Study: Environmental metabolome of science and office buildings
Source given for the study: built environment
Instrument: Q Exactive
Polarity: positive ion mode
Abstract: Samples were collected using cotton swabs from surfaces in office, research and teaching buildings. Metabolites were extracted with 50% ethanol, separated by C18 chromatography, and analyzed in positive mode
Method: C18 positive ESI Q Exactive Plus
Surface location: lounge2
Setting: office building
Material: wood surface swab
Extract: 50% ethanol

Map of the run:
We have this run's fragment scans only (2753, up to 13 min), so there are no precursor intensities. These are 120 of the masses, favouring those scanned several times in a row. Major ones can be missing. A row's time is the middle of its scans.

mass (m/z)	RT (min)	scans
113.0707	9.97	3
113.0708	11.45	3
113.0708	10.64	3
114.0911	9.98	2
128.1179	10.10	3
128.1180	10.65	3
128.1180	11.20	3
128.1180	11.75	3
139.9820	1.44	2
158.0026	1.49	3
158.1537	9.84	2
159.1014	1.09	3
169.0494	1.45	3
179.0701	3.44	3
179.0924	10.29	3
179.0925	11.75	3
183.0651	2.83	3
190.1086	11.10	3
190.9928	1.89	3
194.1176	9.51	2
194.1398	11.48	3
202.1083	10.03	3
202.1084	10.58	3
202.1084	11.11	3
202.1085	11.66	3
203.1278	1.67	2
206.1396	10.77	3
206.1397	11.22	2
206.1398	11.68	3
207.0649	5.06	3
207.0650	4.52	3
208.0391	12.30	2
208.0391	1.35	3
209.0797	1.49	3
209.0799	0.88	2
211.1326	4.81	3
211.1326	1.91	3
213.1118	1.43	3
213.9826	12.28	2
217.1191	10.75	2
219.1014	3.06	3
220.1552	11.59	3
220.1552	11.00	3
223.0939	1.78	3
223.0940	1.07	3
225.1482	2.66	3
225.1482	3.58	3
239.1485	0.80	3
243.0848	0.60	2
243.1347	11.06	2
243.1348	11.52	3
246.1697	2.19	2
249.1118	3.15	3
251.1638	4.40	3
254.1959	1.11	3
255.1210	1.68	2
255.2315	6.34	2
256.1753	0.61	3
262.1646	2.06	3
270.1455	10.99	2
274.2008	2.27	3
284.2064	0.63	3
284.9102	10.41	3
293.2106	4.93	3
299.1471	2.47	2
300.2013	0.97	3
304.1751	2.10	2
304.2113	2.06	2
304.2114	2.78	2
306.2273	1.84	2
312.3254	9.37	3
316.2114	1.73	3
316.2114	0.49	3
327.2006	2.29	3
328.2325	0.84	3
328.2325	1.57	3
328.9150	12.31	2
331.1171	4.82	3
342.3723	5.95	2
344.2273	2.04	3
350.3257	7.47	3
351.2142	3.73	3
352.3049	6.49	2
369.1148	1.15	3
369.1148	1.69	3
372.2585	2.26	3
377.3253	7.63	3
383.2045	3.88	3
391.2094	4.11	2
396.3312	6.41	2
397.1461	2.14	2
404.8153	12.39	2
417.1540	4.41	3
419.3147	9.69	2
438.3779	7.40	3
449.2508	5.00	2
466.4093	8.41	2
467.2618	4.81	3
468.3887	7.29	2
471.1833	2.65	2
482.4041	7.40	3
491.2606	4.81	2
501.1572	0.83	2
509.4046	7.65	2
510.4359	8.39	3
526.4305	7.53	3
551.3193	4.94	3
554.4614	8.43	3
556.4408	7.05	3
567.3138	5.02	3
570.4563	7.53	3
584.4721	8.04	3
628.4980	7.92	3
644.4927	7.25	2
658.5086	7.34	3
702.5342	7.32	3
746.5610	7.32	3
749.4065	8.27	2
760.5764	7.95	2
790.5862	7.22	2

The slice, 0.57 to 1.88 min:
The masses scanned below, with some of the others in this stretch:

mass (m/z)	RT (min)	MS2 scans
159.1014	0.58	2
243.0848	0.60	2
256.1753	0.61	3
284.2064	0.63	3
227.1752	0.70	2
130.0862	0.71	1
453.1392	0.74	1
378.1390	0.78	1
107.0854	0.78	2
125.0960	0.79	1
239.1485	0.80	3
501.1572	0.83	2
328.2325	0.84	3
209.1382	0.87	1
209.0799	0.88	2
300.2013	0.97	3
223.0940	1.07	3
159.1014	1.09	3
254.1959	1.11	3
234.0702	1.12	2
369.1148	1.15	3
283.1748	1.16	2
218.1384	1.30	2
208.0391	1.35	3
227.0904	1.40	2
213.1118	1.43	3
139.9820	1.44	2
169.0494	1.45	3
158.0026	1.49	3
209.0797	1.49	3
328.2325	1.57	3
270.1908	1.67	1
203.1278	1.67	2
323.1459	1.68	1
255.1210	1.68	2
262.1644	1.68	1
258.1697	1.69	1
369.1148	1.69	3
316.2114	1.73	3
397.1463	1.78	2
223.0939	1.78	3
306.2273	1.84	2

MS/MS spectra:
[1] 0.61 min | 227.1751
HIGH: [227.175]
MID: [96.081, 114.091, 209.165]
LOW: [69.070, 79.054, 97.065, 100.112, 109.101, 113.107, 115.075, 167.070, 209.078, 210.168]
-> Ion formula C12H23N2O2+; adduct and structure open. (p = 0.99).
Annotated peaks:
- 69.070 C5H9+
- 79.054 C6H7+
- 96.081 C6H10N+
- 97.065 C6H9O+
- 100.112 C6H14N+
- 113.107 C6H13N2+
- 114.091 C6H12NO+
- 115.075 C6H11O2+
- 209.165 C12H21N2O+ (loss of H2O)
- 227.175 C12H23N2O2+ (precursor)

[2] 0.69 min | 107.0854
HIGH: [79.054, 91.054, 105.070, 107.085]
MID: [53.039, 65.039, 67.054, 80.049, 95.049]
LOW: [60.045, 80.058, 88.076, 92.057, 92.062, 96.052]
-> Ion formula C8H11+; adduct and structure open. May be an in-source fragment. (p = 1.00).
Annotated peaks:
- 53.039 C4H5+ (loss of C4H6)
- 65.039 C5H5+ (loss of C3H6)
- 67.054 C5H7+ (loss of C3H4)
- 79.054 C6H7+ (loss of C2H4)
- 91.054 C7H7+ (loss of CH4)
- 107.085 C8H11+ (precursor)

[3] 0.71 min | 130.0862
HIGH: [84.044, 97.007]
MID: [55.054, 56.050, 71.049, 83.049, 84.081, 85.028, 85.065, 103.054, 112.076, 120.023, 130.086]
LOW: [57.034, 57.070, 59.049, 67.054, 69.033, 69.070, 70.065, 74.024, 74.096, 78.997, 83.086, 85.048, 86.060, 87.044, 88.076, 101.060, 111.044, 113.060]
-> Ion formula C6H12NO2+; adduct and structure open. (p = 1.00).
Annotated peaks:
- 55.054 C4H7+ (loss of C2H5NO2)
- 56.050 C3H6N+ (loss of C3H6O2)
- 67.054 C5H7+ (loss of CH5NO2)
- 71.049 C4H7O+ (loss of C2H5NO)
- 74.096 C4H12N+ (loss of C2O2)
- 83.049 C5H7O+ (loss of CH5NO)
- 84.044 C4H6NO+ (loss of C2H6O)
- 84.081 C5H10N+ (loss of CH2O2)
- 85.028 C4H5O2+ (loss of C2H7N)
- 85.065 C5H9O+ (loss of CH3NO)
- 87.044 C4H7O2+ (loss of C2H5N)
- 112.076 C6H10NO+ (loss of H2O)
- 130.086 C6H12NO2+ (precursor)

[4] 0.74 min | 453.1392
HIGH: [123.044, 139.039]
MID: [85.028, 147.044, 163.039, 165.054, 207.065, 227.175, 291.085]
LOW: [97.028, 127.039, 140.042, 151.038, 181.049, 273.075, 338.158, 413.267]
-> Ion C21H25O11+, likely [M+H]+ of C21H24O11; structure open. (p = 0.98). Class: Flavonoids.
Ranked candidates for C21H24O11 [M+H]+:
- Catechin 7-O-glucopyranoside, OCC1OC(Oc2cc(O)c3c(c2)OC(c2ccc(O)c(O)c2)C(O)C3)C(O)C(O)C1O: 50%
- Catechin-5-O-glucoside, OCC1OC(Oc2cc(O)cc3c2CC(O)C(c2ccc(O)c(O)c2)O3)C(O)C(O)C1O: 17%
- Catechin 4'-O-glucopyranoside, OCC1OC(Oc2ccc(C3Oc4cc(O)cc(O)c4CC3O)cc2O)C(O)C(O)C1O: 7%
- Catechin 3'-glucoside, OCC1OC(Oc2cc(C3Oc4cc(O)cc(O)c4CC3O)ccc2O)C(O)C(O)C1O: 5%
- not listed: 21%
Annotated peaks:
- 85.028 C4H5O2+
- 123.044 C7H7O2+
- 139.039 C7H7O3+
- 147.044 C9H7O2+
- 163.039 C9H7O3+
- 165.054 C9H9O3+
- 207.065 C11H11O4+
- 291.085 C15H15O6+

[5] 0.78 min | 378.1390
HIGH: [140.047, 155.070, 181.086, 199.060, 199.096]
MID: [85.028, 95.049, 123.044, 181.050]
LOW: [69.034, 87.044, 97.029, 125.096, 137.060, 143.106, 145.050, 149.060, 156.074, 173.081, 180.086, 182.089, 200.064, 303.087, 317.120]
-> Glucosyringic acid, COc1cc(C(=O)O)cc(OC)c1OC1OC(CO)C(O)C(O)C1O or a close isomer (C15H20O10, [M+NH4]+). (p = 0.94).
Ranked candidates for C15H20O10 [M+NH4]+:
- Glucosyringic acid, COc1cc(C(=O)O)cc(OC)c1OC1OC(CO)C(O)C(O)C1O: 35%
- Benzoic acid + 1O, 2MeO, O-Hex, COc1cc(C(=O)OC2OC(CO)C(O)C(O)C2O)cc(OC)c1O: 18%
- not listed: 47%
Annotated peaks:
- 85.028 C4H5O2+
- 95.049 C6H7O+
- 123.044 C7H7O2+
- 140.047 C7H8O3+•
- 145.050 C6H9O4+
- 155.070 C8H11O3+
- 181.086 C10H13O3+
- 199.060 C9H11O5+
- 199.096 C10H15O4+

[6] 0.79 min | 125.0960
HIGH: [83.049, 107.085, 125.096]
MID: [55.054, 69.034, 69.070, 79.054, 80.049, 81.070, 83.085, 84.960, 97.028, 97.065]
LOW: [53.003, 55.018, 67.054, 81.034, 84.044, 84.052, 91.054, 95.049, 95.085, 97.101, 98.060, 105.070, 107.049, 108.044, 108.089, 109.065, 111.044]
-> Ion formula C8H13O+; adduct and structure open. May be an in-source fragment. (p = 1.00).
Annotated peaks:
- 55.018 C3H3O+ (loss of C5H10)
- 55.054 C4H7+ (loss of C4H6O)
- 69.034 C4H5O+ (loss of C4H8)
- 69.070 C5H9+ (loss of C3H4O)
- 79.054 C6H7+ (loss of C2H6O)
- 81.070 C6H9+ (loss of C2H4O)
- 83.049 C5H7O+ (loss of C3H6)
- 83.085 C6H11+ (loss of C2H2O)
- 91.054 C7H7+
- 97.065 C6H9O+ (loss of C2H4)
- 97.101 C7H13+ (loss of CO)
- 107.085 C8H11+ (loss of H2O)
- 109.065 C7H9O+ (loss of CH4)
- 125.096 C8H13O+ (precursor)

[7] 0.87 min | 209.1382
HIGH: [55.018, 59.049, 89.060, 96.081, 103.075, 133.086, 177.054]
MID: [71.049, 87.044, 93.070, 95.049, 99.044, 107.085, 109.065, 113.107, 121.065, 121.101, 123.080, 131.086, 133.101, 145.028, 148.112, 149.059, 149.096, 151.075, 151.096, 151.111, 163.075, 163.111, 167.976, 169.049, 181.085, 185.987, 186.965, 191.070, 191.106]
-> Ion formula C9H21O5+; adduct and structure open. (p = 0.99).
Ranked candidates for C9H20O5 [M+H]+:
- COCCOCCOCCOCCO: 46%
- 3-[2-[2-(2-hydroxyethoxy)ethoxy]ethoxy]propan-1-ol, OCCCOCCOCCOCCO (in silico): 4%
- not listed: 50%
Annotated peaks:
- 55.018 C3H3O+
- 59.049 C3H7O+
- 71.049 C4H7O+
- 87.044 C4H7O2+
- 89.060 C4H9O2+
- 93.070 C7H9+
- 95.049 C6H7O+
- 99.044 C5H7O2+
- 103.075 C5H11O2+
- 107.085 C8H11+
- 109.065 C7H9O+
- 121.065 C8H9O+
- 123.080 C8H11O+
- 133.086 C6H13O3+ (loss of C3H8O2)
- 151.096 C6H15O4+ (loss of C3H6O)

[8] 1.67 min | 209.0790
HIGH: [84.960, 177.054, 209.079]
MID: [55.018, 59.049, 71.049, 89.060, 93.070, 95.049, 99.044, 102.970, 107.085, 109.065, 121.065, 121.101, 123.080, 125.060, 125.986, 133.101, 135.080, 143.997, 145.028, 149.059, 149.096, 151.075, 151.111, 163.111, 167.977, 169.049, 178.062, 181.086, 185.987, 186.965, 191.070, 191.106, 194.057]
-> Tentative composition C9H14NaO4+. Another ion of the same compound would help confirm this.

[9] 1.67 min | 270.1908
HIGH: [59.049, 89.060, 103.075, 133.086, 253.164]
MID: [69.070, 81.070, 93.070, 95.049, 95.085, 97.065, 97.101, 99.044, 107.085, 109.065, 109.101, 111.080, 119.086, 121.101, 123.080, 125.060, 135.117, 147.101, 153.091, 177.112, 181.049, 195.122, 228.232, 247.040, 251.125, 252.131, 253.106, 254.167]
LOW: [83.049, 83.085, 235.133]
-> [M+NH4]+ of C11H24O6, probably 2,5,8,11,14-Pentaoxahexadecan-16-ol, COCCOCCOCCOCCOCCO. (p = 0.86).
Ranked candidates for C11H24O6 [M+NH4]+:
- 2,5,8,11,14-Pentaoxahexadecan-16-ol, COCCOCCOCCOCCOCCO: 86%
- not listed: 14%
Annotated peaks:
- 59.049 C3H7O+
- 69.070 C5H9+
- 81.070 C6H9+
- 83.049 C5H7O+
- 83.085 C6H11+
- 89.060 C4H9O2+
- 93.070 C7H9+
- 95.049 C6H7O+
- 95.085 C7H11+
- 97.065 C6H9O+
- 97.101 C7H13+
- 99.044 C5H7O2+
- 103.075 C5H11O2+ (piece *CCOCCOC)
- 107.085 C8H11+
- 109.065 C7H9O+
- 109.101 C8H13+
- 111.080 C7H11O+
- 119.086 C9H11+
- 121.101 C9H13+
- 123.080 C8H11O+
- 125.060 C7H9O2+
- 133.086 C6H13O3+
- 135.117 C10H15+
- 147.101 C7H15O3+ (piece *CCOCCOCCOC)
- 153.091 C9H13O2+
- 177.112 C8H17O4+
- 195.122 C8H19O5+ (piece *OCCOCCOCCOCCO)
- 253.164 C11H25O6+ (loss of NH3)

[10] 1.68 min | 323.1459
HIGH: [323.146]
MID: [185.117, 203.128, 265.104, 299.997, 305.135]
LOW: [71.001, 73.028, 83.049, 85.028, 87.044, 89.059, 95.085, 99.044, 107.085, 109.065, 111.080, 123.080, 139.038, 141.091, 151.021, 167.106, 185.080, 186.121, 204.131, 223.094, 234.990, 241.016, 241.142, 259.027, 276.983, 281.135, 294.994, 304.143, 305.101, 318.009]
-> Ion C15H24NaO6+, likely [M+Na]+ of C15H24O6; structure open. A better scan would help confirm this. (p = 0.92).
Annotated peaks:
- 73.028 C3H5O2+
- 83.049 C5H7O+
- 85.028 C4H5O2+
- 87.044 C4H7O2+
- 89.059 C4H9O2+
- 95.085 C7H11+
- 99.044 C5H7O2+
- 107.085 C8H11+
- 109.065 C7H9O+
- 111.080 C7H11O+
- 123.080 C8H11O+
- 139.038 C7H7O3+
- 141.091 C8H13O2+
- 167.106 C10H15O2+
- 185.080 C9H13O4+
- 185.117 C10H17O3+
- 203.128 C10H19O4+
- 223.094 C10H16NaO4+
- 241.142 C11H22NaO4+ (loss of C4H2O2)
- 265.104 C12H18NaO5+ (loss of C3H6O)
- 281.135 C13H22NaO5+ (loss of C2H2O)
- 305.135 C15H22NaO5+ (loss of H2O)
- 323.146 C15H24NaO6+ (precursor)

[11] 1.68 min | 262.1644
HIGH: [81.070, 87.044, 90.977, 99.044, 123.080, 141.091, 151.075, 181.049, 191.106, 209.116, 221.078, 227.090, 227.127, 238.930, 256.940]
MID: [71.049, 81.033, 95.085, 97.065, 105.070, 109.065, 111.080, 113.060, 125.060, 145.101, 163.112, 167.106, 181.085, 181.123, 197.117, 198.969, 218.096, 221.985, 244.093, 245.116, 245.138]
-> Ion C12H24NO5+, likely [M+NH4]+ of C12H20O5; structure open. (p = 0.78).
Annotated peaks:
- 71.049 C4H7O+
- 81.033 C5H5O+
- 81.070 C6H9+
- 87.044 C4H7O2+
- 95.085 C7H11+
- 97.065 C6H9O+
- 99.044 C5H7O2+
- 105.070 C8H9+
- 109.065 C7H9O+
- 111.080 C7H11O+
- 113.060 C6H9O2+
- 123.080 C8H11O+
- 125.060 C7H9O2+
- 141.091 C8H13O2+
- 145.101 C11H13+
- 151.075 C9H11O2+
- 163.112 C11H15O+
- 167.106 C10H15O2+
- 181.085 C10H13O3+
- 181.123 C11H17O2+
- 191.106 C12H15O2+
- 197.117 C11H17O3+
- 209.116 C12H17O3+ (loss of 2 H2O + NH3)
- 227.127 C12H19O4+ (loss of H2O + NH3)
- 245.138 C12H21O5+ (loss of NH3)

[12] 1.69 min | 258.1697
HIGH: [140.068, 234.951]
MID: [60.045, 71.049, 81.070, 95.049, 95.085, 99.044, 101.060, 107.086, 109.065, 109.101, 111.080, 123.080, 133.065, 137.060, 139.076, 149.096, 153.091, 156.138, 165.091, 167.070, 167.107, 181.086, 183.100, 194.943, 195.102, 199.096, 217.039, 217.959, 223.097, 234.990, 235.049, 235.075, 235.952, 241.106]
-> Tentative composition C13H24NO4+.

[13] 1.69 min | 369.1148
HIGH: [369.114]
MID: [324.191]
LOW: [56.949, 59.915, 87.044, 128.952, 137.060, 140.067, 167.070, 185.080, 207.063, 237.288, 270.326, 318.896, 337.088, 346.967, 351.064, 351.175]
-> Tentative composition C15H22NaO9+. A better scan would help confirm this.

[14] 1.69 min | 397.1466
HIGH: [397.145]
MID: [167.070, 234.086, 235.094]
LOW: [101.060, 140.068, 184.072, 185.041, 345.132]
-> Tentatively Dihydrosyringin, COc1cc(CCCO)cc(OC)c1OC1OC(CO)C(O)C(O)C1O or a related isomer (C17H26O9, [M+Na]+). (p = 0.51).
Ranked candidates for C17H26O9 [M+Na]+:
- Dihydrosyringin, COc1cc(CCCO)cc(OC)c1OC1OC(CO)C(O)C(O)C1O: 41%
- not listed: 59%
Annotated peaks:
- 101.060 C5H9O2+
- 167.070 C9H11O3+
- 185.041 C6H10NaO5+
- 234.086 C11H15NaO4+•
- 235.094 C11H16NaO4+
- 397.145 C17H26NaO9+ (precursor)

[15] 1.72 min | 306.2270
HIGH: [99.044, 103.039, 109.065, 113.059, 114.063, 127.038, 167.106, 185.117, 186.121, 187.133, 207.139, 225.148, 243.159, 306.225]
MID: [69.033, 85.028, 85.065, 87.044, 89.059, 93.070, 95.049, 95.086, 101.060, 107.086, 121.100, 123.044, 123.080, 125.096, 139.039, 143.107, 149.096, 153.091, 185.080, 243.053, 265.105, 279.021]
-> Ion C15H32NO5+, likely [M+NH4]+ of C15H28O5; structure open. A better scan would help confirm this. (p = 0.70).
Annotated peaks:
- 69.033 C4H5O+
- 85.028 C4H5O2+
- 85.065 C5H9O+
- 87.044 C4H7O2+
- 89.059 C4H9O2+
- 93.070 C7H9+
- 95.049 C6H7O+
- 95.086 C7H11+
- 99.044 C5H7O2+
- 101.060 C5H9O2+
- 103.039 C4H7O3+
- 107.086 C8H11+
- 109.065 C7H9O+
- 113.059 C6H9O2+
- 121.100 C9H13+
- 123.044 C7H7O2+
- 123.080 C8H11O+
- 125.096 C8H13O+
- 127.038 C6H7O3+
- 139.039 C7H7O3+
- 143.107 C8H15O2+
- 149.096 C10H13O+
- 153.091 C9H13O2+
- 167.106 C10H15O2+
- 187.133 C10H19O3+
- 225.148 C13H21O3+
- 243.159 C13H23O4+
- 306.225 C15H32NO5+ (precursor)

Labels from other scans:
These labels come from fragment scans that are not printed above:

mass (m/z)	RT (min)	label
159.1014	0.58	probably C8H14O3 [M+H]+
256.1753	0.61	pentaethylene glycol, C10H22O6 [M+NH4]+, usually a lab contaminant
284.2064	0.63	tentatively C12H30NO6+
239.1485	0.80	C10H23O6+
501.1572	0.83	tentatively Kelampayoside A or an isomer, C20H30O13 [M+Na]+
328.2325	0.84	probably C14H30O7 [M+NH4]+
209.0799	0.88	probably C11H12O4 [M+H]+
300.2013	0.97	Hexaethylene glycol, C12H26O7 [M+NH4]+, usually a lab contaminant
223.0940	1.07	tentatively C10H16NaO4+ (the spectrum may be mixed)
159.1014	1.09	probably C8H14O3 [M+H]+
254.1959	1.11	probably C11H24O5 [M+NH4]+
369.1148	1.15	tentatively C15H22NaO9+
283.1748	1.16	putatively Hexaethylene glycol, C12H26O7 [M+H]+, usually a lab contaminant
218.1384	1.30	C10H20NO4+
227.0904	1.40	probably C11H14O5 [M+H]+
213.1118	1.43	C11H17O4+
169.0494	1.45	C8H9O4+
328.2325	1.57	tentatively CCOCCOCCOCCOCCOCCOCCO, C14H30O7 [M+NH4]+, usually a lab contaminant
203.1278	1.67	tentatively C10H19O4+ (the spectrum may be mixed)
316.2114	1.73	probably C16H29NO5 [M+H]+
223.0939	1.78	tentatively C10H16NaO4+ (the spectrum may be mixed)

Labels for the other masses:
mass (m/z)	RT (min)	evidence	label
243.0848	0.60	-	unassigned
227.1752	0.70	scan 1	C12H23N2O2+
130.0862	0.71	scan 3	C6H12NO2+
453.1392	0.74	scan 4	probably C21H24O11 [M+H]+
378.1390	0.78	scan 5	Glucosyringic acid or an isomer, C15H20O10 [M+NH4]+
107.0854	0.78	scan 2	C8H11+
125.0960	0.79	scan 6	C8H13O+
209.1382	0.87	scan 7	C9H21O5+
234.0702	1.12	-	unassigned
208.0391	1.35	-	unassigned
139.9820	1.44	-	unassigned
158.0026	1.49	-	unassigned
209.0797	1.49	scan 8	tentatively C9H14NaO4+
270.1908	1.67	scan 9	likely 2,5,8,11,14-Pentaoxahexadecan-16-ol, C11H24O6 [M+NH4]+, usually a lab contaminant
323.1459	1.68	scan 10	probably C15H24O6 [M+Na]+
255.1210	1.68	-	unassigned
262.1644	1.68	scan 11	probably C12H20O5 [M+NH4]+
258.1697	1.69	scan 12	tentatively C13H24NO4+
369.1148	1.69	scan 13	tentatively C15H22NaO9+
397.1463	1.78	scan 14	tentatively Dihydrosyringin or an isomer, C17H26O9 [M+Na]+
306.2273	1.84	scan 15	probably C15H28O5 [M+NH4]+